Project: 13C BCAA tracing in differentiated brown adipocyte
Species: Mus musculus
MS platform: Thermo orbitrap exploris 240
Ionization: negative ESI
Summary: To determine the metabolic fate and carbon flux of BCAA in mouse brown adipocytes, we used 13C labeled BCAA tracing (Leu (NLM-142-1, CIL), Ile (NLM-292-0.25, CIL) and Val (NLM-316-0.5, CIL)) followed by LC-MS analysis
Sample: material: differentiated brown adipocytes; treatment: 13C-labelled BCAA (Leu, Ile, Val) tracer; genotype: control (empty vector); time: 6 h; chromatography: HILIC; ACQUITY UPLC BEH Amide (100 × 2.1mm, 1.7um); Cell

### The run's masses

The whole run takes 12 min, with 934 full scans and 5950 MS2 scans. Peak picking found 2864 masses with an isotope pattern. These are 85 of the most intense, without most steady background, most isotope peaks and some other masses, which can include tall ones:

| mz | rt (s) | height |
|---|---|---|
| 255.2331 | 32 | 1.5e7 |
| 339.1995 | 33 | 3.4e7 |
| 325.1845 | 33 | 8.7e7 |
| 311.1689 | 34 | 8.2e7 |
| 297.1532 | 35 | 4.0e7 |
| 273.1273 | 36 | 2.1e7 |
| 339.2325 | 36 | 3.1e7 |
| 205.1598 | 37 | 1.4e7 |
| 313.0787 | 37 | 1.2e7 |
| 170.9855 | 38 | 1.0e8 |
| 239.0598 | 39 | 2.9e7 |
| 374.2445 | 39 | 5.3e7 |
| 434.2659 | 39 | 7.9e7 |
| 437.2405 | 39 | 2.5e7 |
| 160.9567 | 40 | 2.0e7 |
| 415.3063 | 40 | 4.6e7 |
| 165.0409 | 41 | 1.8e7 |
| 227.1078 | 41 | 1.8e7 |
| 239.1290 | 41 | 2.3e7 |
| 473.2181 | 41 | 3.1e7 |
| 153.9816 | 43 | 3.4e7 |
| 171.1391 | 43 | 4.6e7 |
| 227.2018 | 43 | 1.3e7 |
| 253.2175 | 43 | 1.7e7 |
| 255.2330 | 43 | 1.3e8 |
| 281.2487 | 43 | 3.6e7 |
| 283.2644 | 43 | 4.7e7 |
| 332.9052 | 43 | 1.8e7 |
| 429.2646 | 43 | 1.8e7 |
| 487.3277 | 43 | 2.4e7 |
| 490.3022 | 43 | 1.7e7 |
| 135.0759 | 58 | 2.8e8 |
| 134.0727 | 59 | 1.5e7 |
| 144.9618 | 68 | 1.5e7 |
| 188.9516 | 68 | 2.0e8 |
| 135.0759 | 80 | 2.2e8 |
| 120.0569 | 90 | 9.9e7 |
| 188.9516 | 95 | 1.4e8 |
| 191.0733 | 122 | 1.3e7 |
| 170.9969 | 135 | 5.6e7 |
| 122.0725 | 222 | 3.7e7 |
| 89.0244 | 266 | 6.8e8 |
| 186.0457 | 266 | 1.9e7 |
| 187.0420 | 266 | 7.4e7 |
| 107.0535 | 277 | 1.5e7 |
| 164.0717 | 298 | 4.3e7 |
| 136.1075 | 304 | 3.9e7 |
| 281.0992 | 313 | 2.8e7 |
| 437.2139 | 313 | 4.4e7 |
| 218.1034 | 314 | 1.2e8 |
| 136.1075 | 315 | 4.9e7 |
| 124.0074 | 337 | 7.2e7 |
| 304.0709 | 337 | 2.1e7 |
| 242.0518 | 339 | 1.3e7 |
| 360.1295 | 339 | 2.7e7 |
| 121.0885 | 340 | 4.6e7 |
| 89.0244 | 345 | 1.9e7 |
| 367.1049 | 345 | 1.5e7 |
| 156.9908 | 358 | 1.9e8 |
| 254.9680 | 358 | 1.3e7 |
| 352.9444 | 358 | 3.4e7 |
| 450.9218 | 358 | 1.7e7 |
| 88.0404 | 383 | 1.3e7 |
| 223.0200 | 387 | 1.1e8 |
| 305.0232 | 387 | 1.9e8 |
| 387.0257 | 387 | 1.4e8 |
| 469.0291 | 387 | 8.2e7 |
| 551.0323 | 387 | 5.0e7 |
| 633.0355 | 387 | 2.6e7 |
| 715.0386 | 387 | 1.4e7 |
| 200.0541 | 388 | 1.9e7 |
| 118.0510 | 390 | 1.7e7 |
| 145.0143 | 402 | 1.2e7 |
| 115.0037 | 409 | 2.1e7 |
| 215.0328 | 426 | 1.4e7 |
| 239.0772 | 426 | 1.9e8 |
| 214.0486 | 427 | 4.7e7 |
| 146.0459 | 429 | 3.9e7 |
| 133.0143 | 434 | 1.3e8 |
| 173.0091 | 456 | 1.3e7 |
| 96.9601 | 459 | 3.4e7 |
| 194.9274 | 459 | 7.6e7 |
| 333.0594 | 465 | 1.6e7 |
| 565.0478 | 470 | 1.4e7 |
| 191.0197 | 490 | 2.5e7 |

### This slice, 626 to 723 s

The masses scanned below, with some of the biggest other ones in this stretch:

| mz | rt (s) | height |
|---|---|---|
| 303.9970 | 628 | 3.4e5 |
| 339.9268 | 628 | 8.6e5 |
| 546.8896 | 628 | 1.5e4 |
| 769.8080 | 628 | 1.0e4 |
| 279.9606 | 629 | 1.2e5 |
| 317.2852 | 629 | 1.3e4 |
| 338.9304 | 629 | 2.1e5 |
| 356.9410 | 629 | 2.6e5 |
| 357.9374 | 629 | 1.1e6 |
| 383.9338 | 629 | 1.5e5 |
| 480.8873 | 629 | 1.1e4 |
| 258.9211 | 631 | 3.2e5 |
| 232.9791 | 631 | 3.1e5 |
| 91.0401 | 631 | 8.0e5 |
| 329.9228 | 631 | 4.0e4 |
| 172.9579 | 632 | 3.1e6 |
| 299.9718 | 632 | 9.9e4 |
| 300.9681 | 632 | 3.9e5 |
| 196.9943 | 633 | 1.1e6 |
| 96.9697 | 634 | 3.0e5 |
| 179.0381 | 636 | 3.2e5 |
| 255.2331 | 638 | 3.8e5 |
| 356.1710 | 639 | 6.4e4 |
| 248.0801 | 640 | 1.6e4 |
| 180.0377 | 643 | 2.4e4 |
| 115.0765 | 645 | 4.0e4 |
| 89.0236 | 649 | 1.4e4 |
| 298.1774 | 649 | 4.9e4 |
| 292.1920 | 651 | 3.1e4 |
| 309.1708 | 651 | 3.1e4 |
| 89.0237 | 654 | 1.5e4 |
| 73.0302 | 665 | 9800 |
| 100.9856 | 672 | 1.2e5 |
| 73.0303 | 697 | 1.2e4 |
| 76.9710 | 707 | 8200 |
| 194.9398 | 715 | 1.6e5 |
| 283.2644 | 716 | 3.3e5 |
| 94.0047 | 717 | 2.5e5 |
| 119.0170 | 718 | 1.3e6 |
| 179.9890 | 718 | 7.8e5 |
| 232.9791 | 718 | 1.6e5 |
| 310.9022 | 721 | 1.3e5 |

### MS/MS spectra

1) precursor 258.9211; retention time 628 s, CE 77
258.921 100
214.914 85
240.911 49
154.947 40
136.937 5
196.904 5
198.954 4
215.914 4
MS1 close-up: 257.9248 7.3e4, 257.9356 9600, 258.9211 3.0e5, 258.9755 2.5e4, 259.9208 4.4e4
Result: Reads as inorganic or metal-containing ion.

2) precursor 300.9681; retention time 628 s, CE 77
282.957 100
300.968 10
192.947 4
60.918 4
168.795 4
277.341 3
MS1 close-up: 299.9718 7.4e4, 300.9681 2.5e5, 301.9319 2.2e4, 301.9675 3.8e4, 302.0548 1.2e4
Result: Reads as inorganic or metal-containing ion.

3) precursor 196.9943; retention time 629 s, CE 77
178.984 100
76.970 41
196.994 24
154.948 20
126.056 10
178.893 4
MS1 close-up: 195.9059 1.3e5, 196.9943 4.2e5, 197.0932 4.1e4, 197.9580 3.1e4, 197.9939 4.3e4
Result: Reads as inorganic or metal-containing ion.

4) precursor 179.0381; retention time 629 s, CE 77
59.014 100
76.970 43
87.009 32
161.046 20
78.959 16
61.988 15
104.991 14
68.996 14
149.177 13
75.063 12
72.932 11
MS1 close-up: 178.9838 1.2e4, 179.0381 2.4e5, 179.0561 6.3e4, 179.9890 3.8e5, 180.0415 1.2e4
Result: Ion formula probably C6H11O4S-. This scan alone may not settle the call.
Peak assignments: 59.014 = C2H3O2-; 76.970 = CHO2S-; 87.009 = C3H3O3- loss of C3H8OS

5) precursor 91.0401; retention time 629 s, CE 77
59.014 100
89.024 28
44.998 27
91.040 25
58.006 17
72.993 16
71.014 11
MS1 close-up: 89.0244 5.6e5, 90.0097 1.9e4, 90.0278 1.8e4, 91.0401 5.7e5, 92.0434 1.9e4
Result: [M-H]- of C3H8O3; best candidate, uncertain: Glycerol, OCC(O)CO. Class: Organooxygen compounds.
Structure candidates for C3H8O3 [M-H]-, most likely first: Glycerol, OCC(O)CO 0.67; other 0.33
Peak assignments: 44.998 = CHO2- loss of C2H6O; 59.014 = C2H3O2- loss of CH4O; 91.040 = C3H7O3- precursor

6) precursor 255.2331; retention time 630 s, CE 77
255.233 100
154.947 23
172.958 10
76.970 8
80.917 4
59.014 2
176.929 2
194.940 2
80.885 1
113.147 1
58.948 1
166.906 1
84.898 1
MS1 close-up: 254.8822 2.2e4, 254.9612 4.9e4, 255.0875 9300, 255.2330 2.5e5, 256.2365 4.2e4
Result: Ion formula C16H31O2-; adduct and structure open.

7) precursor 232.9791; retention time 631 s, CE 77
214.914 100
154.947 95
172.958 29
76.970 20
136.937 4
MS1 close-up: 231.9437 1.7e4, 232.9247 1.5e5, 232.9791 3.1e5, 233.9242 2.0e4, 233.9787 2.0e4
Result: Reads as inorganic or metal-containing ion.

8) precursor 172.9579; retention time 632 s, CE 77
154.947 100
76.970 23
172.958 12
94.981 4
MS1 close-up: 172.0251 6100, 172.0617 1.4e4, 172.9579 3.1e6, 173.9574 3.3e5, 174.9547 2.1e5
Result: Reads as inorganic or metal-containing ion.

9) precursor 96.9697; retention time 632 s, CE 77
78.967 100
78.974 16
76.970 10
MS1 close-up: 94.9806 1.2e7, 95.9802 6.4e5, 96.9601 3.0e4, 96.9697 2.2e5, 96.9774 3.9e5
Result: Reads as inorganic or metal-containing ion. The spectrum may be mixed.

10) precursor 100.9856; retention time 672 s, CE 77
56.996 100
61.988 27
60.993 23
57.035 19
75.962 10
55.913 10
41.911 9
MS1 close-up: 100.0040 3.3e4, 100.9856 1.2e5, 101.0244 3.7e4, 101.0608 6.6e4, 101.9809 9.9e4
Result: Mass differences fit CO2 to 56.996.

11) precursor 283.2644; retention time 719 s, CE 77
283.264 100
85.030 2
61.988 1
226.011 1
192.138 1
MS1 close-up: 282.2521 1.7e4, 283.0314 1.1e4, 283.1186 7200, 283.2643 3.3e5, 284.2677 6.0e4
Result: Ion formula probably C18H35O2-.

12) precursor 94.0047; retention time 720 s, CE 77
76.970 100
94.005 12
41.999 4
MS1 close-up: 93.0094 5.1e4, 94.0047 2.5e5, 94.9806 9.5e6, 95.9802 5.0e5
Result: Reads as inorganic or metal-containing ion.

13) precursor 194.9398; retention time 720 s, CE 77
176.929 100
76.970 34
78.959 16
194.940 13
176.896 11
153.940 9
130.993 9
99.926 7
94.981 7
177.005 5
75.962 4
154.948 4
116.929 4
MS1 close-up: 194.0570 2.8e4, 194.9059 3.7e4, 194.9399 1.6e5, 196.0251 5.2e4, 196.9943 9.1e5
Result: Reads as inorganic or metal-containing ion.

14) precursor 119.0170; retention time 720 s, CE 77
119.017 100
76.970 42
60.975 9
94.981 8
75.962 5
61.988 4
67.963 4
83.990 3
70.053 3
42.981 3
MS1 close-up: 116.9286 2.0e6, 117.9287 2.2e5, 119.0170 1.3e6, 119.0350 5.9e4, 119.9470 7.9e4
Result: Reads as inorganic or metal-containing ion.

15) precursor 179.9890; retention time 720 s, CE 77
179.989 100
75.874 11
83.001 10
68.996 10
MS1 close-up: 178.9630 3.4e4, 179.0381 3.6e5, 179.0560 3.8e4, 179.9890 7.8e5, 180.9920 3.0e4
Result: Ion formula probably C3F6NO-. This scan alone may not settle the call.

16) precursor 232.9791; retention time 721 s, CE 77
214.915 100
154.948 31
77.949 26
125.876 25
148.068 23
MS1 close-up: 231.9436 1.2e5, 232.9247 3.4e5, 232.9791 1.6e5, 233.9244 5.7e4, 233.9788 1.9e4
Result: Reads as inorganic or metal-containing ion. The spectrum may be mixed.

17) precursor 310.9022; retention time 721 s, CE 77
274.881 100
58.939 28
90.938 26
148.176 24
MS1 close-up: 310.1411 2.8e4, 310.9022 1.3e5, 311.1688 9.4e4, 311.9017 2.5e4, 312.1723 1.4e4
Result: Reads as inorganic or metal-containing ion.

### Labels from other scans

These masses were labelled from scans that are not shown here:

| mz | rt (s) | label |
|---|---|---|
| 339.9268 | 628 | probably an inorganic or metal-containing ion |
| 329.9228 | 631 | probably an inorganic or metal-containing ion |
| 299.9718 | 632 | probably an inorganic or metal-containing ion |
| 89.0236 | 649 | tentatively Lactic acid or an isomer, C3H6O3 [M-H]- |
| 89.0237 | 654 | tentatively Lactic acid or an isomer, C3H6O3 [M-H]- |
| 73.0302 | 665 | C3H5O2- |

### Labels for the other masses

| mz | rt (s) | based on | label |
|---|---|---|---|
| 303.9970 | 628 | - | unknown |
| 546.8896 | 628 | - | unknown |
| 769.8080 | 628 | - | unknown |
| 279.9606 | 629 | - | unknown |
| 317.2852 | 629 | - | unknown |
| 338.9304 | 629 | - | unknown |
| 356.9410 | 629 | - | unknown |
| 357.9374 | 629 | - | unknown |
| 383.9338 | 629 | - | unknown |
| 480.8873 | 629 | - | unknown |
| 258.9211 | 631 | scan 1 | probably an inorganic or metal-containing ion |
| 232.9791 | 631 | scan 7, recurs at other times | probably an inorganic or metal-containing ion (perhaps background, or a peak's tail) |
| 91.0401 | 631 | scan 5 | tentatively Glycerol, C3H8O3 [M-H]- |
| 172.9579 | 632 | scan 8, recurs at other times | probably an inorganic or metal-containing ion (perhaps background, or a peak's tail) |
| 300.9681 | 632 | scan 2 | probably an inorganic or metal-containing ion |
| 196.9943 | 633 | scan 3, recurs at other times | probably an inorganic or metal-containing ion (perhaps background, or a peak's tail) |
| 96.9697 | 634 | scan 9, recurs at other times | probably an inorganic or metal-containing ion (perhaps background, or a peak's tail) |
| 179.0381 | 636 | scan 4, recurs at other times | tentatively C6H11O4S- (perhaps background, or a peak's tail) |
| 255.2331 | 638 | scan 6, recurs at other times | probably C16H31O2- (perhaps background, or a peak's tail) |
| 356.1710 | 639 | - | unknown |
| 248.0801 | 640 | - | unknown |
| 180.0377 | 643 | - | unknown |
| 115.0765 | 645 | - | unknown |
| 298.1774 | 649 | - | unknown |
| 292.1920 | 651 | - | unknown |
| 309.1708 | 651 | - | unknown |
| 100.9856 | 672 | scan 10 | unknown |
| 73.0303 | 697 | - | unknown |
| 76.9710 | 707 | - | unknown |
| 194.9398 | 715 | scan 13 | probably an inorganic or metal-containing ion |
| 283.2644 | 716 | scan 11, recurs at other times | tentatively C18H35O2- (perhaps background, or a peak's tail) |
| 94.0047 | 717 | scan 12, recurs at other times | probably an inorganic or metal-containing ion (perhaps background, or a peak's tail) |
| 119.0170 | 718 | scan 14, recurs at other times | probably an inorganic or metal-containing ion (perhaps background, or a peak's tail) |
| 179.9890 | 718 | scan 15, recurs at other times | tentatively C3F6NO- (perhaps background, or a peak's tail) |
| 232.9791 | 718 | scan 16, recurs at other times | probably an inorganic or metal-containing ion (perhaps background, or a peak's tail) |
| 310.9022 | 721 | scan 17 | probably an inorganic or metal-containing ion |